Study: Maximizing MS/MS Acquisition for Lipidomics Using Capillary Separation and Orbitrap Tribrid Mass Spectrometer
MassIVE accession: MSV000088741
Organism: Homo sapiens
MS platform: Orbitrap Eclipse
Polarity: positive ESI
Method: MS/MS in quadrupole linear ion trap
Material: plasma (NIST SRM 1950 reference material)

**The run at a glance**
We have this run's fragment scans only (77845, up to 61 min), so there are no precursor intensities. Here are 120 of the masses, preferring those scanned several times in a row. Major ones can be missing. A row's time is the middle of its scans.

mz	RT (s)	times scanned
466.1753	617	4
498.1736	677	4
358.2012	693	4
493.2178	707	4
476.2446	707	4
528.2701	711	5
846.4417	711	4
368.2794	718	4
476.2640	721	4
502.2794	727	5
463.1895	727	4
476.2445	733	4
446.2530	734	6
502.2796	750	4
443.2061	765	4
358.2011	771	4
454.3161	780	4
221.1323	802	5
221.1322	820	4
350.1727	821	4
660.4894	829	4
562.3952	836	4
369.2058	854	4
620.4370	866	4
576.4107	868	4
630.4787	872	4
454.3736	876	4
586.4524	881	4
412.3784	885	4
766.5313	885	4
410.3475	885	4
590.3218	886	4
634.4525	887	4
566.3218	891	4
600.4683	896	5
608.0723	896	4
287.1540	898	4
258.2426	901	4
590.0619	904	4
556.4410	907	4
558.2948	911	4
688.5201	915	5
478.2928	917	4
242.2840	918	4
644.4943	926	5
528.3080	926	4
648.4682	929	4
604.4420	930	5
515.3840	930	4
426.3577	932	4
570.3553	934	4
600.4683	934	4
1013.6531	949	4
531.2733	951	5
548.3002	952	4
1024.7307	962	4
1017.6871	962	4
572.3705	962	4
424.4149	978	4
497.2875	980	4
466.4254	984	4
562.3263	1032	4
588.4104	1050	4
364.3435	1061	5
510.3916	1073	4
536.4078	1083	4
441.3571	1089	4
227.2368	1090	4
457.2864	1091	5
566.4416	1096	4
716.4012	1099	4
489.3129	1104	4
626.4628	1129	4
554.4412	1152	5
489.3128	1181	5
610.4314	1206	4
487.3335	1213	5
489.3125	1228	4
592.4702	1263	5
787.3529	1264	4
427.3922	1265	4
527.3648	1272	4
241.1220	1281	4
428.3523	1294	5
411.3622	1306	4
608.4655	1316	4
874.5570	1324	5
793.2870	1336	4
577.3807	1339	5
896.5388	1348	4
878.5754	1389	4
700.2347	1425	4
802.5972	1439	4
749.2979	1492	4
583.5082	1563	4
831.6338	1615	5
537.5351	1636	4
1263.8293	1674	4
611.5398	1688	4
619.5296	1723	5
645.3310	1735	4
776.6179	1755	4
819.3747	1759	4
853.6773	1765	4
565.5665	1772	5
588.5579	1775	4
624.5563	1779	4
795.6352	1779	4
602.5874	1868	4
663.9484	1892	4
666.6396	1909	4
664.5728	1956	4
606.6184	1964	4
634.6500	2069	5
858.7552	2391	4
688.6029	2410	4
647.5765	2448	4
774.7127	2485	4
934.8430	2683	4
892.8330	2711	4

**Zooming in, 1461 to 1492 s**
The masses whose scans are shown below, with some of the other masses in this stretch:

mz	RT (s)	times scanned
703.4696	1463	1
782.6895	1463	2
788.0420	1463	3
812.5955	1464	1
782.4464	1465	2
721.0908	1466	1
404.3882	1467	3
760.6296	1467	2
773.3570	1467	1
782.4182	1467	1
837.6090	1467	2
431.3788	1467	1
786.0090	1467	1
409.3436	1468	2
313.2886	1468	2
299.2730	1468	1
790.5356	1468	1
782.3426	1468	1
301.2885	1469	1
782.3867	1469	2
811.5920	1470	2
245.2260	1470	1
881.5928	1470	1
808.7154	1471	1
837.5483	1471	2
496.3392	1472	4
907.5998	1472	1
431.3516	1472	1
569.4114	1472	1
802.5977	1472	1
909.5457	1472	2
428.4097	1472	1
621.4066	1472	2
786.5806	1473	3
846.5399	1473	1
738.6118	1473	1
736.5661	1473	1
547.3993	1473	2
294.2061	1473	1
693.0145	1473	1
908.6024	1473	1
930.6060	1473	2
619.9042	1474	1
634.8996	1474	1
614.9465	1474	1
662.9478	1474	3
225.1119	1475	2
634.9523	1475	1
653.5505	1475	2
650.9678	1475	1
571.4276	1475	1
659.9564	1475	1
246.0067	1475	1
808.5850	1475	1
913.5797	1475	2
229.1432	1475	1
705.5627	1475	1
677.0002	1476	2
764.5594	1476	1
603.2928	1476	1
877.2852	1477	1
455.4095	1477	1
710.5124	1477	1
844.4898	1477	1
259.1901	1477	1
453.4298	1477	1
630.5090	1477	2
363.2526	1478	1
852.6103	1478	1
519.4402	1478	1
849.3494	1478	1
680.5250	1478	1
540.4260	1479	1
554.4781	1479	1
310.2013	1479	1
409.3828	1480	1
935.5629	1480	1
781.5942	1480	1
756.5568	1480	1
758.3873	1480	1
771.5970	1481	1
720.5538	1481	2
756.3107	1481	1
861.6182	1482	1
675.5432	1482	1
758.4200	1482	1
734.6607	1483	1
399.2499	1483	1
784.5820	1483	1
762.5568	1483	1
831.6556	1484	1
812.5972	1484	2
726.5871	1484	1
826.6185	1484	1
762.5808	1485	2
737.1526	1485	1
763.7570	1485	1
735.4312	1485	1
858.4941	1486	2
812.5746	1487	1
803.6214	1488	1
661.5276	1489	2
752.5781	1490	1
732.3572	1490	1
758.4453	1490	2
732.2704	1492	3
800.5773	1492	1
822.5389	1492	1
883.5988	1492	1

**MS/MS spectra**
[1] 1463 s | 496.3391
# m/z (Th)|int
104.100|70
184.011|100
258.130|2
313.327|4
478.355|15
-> Best ion formula, uncertain: C24H51NO7P+. A better scan would help confirm this. Some main peaks are unassigned, so the spectrum may be mixed.

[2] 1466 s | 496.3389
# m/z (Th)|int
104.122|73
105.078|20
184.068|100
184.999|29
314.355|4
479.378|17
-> Best ion formula, uncertain: C24H51NO7P+. Some main peaks are unassigned, so the spectrum may be mixed.

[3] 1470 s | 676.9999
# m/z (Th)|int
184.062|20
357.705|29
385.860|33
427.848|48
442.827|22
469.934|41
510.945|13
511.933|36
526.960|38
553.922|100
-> Likely inorganic or metal-containing ion. Estimated probability 0.65.

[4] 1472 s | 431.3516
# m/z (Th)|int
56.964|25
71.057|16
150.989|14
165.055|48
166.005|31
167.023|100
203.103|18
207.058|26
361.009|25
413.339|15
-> Best ion formula, uncertain: C28H47O3+. Some main peaks are unassigned, so the spectrum may be mixed.

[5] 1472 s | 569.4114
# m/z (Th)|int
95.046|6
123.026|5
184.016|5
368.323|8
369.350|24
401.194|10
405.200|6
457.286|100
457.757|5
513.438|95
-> Best ion formula, uncertain: C36H58O3P+. Estimated probability 0.57.
Candidates for C36H57O3P [M+H]+, with the chance of each: CCCCC(CC)COp1oc2c(C(C)(C)C)cc(C(C)(C)C)cc2c2cc(C(C)(C)C)cc(C(C)(C)C)c2o1, p=0.19; CCCCC(CC)COp1oc2c(C(C)(C)C)cc(CC(C)C)cc2c2cc(CC(C)C)cc(C(C)(C)C)c2o1, p=0.03; other, p=0.78
Fragment ions: m/z 369.350 C27H45+; m/z 457.286 C28H42O3P+

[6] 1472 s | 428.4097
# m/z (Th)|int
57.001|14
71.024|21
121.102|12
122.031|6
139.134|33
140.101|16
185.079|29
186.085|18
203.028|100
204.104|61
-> Best ion formula, uncertain: C26H54NO3+. Some main peaks are unassigned, so the spectrum may be mixed.

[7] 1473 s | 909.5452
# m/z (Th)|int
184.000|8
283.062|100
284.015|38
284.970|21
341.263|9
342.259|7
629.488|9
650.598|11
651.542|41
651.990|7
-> Ion C47H83NaO13P+, likely [M+Na]+ of C47H83O13P; structure open. Estimated probability 0.84. Likely class: Glycerophospholipids. A better scan would help confirm this.
Fragment ions: m/z 283.062 C7H16NaO10+; m/z 284.015 C11H8O9+•; m/z 650.598 C45H78O2+•; m/z 651.542 C38H77NaO4P+

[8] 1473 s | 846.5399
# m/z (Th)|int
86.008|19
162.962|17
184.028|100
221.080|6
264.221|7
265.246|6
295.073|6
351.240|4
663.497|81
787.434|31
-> A weak lead: PC 38:5, C46H82NO8P, [M+K]+. This ion alone may not settle the call. Estimated probability 0.62.
Fragment ions: m/z 221.080 C12H13O4+; m/z 663.497 C43H67O5+

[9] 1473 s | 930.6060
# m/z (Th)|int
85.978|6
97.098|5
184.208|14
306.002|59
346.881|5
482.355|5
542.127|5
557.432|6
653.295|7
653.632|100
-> Best ion formula, uncertain: C49H89NO13P+.

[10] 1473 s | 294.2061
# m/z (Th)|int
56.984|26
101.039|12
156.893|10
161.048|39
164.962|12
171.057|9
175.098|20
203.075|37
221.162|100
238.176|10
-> Best ion formula, uncertain: C17H28NO3+. A better scan would help confirm this. Some main peaks are unassigned, so the spectrum may be mixed.

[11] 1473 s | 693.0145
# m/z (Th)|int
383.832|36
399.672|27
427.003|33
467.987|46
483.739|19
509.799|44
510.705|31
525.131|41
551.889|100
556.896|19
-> Likely inorganic or metal-containing ion. Estimated probability 0.65.

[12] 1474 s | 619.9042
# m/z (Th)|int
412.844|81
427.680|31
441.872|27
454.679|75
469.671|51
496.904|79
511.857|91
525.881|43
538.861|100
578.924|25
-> Likely inorganic or metal-containing ion. Estimated probability 0.65.

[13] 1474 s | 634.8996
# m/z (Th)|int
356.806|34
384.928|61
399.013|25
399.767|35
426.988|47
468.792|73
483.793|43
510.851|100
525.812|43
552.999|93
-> Likely inorganic or metal-containing ion. Estimated probability 0.65.

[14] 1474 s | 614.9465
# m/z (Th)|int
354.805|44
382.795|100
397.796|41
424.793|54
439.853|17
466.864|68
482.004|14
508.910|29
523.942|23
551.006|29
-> Likely inorganic or metal-containing ion. Estimated probability 0.65.

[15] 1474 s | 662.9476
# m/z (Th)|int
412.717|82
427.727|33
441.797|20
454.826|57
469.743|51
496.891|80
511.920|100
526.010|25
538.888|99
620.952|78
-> Likely inorganic or metal-containing ion. Estimated probability 0.65.

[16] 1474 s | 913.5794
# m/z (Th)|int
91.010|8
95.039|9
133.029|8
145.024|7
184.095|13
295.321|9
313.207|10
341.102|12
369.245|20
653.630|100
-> Best ion formula, uncertain: C49H86O13P+. This ion alone may not settle the call. Some main peaks are unassigned, so the spectrum may be mixed.

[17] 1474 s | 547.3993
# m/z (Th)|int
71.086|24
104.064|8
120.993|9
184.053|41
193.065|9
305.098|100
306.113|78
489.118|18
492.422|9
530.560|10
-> Best ion formula, uncertain: C33H55O6+. A better scan would help confirm this. Some main peaks are unassigned, so the spectrum may be mixed.

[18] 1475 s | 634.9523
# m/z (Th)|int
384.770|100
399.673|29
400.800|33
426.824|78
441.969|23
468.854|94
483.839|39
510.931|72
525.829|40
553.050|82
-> Likely inorganic or metal-containing ion. Estimated probability 0.65.

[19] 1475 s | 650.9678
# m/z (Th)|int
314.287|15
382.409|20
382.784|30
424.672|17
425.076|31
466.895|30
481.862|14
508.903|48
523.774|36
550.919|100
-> Likely inorganic or metal-containing ion. Estimated probability 0.65.

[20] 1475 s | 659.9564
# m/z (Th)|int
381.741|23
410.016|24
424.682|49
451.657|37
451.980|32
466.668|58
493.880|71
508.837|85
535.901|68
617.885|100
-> Likely inorganic or metal-containing ion. Estimated probability 0.65.

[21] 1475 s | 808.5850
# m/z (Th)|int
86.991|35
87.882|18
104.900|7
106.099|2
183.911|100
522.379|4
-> Best ion formula, uncertain: C46H83NO8P+. Some main peaks are unassigned, so the spectrum may be mixed.

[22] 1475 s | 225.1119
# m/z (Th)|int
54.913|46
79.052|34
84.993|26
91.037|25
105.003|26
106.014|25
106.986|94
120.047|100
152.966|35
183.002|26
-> Composition C12H17O4+; not identified further. A better scan would help confirm this. Some main peaks are unassigned, so the spectrum may be mixed.

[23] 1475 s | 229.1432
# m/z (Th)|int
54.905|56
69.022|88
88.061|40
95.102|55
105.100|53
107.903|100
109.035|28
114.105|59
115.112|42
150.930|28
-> No annotation.

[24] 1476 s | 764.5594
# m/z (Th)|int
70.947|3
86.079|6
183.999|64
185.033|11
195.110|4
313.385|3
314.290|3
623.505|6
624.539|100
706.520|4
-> Best ion formula, uncertain: C44H79NO7P+.
Fragment ions: m/z 183.999 C3H7NO6P+

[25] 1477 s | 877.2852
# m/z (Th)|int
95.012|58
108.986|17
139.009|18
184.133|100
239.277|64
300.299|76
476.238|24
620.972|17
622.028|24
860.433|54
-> Not annotated.

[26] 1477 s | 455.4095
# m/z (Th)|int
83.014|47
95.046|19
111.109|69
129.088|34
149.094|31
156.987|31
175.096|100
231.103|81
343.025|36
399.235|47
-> Best ion formula, uncertain: C28H55O4+.

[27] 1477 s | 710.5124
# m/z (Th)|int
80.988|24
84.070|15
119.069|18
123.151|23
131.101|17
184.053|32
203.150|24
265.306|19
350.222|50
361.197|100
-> Best ion formula, uncertain: C40H73NO7P+. A better scan would help confirm this.

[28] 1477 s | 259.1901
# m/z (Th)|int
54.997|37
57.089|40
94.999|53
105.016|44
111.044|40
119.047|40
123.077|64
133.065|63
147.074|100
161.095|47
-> Unknown.

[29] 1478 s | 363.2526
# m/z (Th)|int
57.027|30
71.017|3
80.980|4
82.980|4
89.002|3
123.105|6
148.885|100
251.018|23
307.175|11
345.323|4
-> Best ion formula, uncertain: C22H35O4+. A better scan would help confirm this. Some main peaks are unassigned, so the spectrum may be mixed.

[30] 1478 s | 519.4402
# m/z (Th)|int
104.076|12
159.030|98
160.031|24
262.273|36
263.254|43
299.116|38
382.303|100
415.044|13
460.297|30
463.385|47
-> No confident match or formula.

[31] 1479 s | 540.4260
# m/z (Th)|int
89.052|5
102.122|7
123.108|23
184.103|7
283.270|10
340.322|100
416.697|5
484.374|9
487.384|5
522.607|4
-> Best ion formula, uncertain: C31H58NO6+.

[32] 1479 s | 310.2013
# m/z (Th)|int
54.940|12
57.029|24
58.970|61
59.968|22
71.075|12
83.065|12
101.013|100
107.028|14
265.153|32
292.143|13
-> Best ion formula, uncertain: C17H28NO4+. Some main peaks are unassigned, so the spectrum may be mixed.

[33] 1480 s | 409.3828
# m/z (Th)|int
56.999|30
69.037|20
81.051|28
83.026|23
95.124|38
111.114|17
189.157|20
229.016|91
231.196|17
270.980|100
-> No annotation.

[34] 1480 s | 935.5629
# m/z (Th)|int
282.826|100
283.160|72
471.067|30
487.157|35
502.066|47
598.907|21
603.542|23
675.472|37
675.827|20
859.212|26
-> Best ion formula, uncertain: C49H85NaO13P+. This ion alone may not settle the call. Some main peaks are unassigned, so the spectrum may be mixed.

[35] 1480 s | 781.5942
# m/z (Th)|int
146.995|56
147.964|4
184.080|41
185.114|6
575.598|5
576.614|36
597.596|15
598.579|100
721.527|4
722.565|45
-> Best ion formula, uncertain: C45H83NO7P+. What was isolated is the M+1 isotope of that ion.

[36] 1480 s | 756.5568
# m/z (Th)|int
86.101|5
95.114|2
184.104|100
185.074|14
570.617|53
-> Best ion formula, uncertain: C42H79NO8P+. A better scan would help confirm this. Some main peaks are unassigned, so the spectrum may be mixed.

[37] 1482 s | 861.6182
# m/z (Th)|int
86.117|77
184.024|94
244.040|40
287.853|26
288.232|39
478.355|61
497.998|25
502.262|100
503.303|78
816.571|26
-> Not annotated.

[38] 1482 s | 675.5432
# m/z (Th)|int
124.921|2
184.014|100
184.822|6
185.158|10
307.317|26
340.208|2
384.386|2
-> Best ion formula, uncertain: C37H76N2O6P+.

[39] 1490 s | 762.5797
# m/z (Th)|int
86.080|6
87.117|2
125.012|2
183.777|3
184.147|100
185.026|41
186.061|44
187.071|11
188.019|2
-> Best ion formula, uncertain: C45H81NO6P+. This ion alone may not settle the call.

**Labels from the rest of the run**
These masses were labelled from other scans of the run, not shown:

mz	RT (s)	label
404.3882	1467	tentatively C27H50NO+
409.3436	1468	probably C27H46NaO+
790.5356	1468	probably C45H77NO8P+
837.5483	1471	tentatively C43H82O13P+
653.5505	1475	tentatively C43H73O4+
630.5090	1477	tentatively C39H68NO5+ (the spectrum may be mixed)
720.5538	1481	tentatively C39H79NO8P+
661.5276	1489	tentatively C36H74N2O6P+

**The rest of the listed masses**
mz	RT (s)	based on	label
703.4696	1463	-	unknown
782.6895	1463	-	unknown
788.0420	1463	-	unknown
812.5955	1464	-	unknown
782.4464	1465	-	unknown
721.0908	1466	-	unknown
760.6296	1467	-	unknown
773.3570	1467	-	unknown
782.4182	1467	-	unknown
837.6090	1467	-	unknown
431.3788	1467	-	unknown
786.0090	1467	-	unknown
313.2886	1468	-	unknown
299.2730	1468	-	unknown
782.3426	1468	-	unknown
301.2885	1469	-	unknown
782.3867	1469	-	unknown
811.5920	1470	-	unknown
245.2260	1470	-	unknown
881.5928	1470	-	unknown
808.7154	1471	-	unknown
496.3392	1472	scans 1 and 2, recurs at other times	tentatively C24H51NO7P+ (the spectrum may be mixed) (perhaps background, or a peak's tail)
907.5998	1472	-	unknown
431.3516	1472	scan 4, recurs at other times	tentatively C28H47O3+ (the spectrum may be mixed) (perhaps background, or a peak's tail)
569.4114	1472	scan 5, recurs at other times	tentatively C36H58O3P+ (perhaps background, or a peak's tail)
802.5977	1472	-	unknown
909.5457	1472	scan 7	probably C47H83O13P [M+Na]+
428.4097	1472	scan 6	tentatively C26H54NO3+ (the spectrum may be mixed)
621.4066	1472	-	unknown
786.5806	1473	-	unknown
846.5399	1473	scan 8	tentatively PC 38:5, C46H82NO8P [M+K]+
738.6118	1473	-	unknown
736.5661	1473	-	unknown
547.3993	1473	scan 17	tentatively C33H55O6+ (the spectrum may be mixed)
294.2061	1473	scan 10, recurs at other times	tentatively C17H28NO3+ (the spectrum may be mixed) (perhaps background, or a peak's tail)
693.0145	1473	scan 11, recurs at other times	probably an inorganic or metal-containing ion (perhaps background, or a peak's tail)
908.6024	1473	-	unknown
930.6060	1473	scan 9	tentatively C49H89NO13P+
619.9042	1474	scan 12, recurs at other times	probably an inorganic or metal-containing ion (perhaps background, or a peak's tail)
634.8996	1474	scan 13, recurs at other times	probably an inorganic or metal-containing ion (perhaps background, or a peak's tail)
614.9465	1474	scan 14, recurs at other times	probably an inorganic or metal-containing ion (perhaps background, or a peak's tail)
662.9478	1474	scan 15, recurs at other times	probably an inorganic or metal-containing ion (perhaps background, or a peak's tail)
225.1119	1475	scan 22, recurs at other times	probably C12H17O4+ (the spectrum may be mixed) (perhaps background, or a peak's tail)
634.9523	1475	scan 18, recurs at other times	probably an inorganic or metal-containing ion (perhaps background, or a peak's tail)
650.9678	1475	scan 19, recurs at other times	probably an inorganic or metal-containing ion (perhaps background, or a peak's tail)
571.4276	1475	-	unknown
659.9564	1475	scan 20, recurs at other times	probably an inorganic or metal-containing ion (perhaps background, or a peak's tail)
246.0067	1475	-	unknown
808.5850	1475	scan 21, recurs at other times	tentatively C46H83NO8P+ (the spectrum may be mixed) (perhaps background, or a peak's tail)
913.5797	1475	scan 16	tentatively C49H86O13P+ (the spectrum may be mixed)
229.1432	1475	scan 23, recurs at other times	unknown (perhaps background, or a peak's tail)
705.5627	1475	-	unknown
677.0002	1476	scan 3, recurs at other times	probably an inorganic or metal-containing ion (perhaps background, or a peak's tail)
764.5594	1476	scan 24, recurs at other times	tentatively C44H79NO7P+ (perhaps background, or a peak's tail)
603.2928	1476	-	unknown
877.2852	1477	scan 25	unknown
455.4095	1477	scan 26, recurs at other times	tentatively C28H55O4+ (perhaps background, or a peak's tail)
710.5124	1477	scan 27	tentatively C40H73NO7P+
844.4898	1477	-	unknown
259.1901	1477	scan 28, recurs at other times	unknown (perhaps background, or a peak's tail)
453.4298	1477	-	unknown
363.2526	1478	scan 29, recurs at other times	tentatively C22H35O4+ (the spectrum may be mixed) (perhaps background, or a peak's tail)
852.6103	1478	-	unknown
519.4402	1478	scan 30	unknown
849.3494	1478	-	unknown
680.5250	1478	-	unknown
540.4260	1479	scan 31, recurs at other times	tentatively C31H58NO6+ (perhaps background, or a peak's tail)
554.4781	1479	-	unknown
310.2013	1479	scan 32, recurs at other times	tentatively C17H28NO4+ (the spectrum may be mixed) (perhaps background, or a peak's tail)
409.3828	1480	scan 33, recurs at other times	unknown (perhaps background, or a peak's tail)
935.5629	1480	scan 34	tentatively C49H85NaO13P+ (the spectrum may be mixed)
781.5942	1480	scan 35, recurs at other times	perhaps an isotope peak of C45H83NO7P+ (perhaps background, or a peak's tail)
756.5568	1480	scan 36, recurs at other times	tentatively C42H79NO8P+ (the spectrum may be mixed) (perhaps background, or a peak's tail)
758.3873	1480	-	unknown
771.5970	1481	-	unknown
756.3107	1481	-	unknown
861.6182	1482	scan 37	unknown
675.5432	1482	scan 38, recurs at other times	tentatively C37H76N2O6P+ (perhaps background, or a peak's tail)
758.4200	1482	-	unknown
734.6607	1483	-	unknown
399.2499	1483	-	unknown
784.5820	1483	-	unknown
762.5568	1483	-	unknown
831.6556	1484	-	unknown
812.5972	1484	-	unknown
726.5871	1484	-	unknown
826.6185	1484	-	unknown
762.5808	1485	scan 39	tentatively C45H81NO6P+
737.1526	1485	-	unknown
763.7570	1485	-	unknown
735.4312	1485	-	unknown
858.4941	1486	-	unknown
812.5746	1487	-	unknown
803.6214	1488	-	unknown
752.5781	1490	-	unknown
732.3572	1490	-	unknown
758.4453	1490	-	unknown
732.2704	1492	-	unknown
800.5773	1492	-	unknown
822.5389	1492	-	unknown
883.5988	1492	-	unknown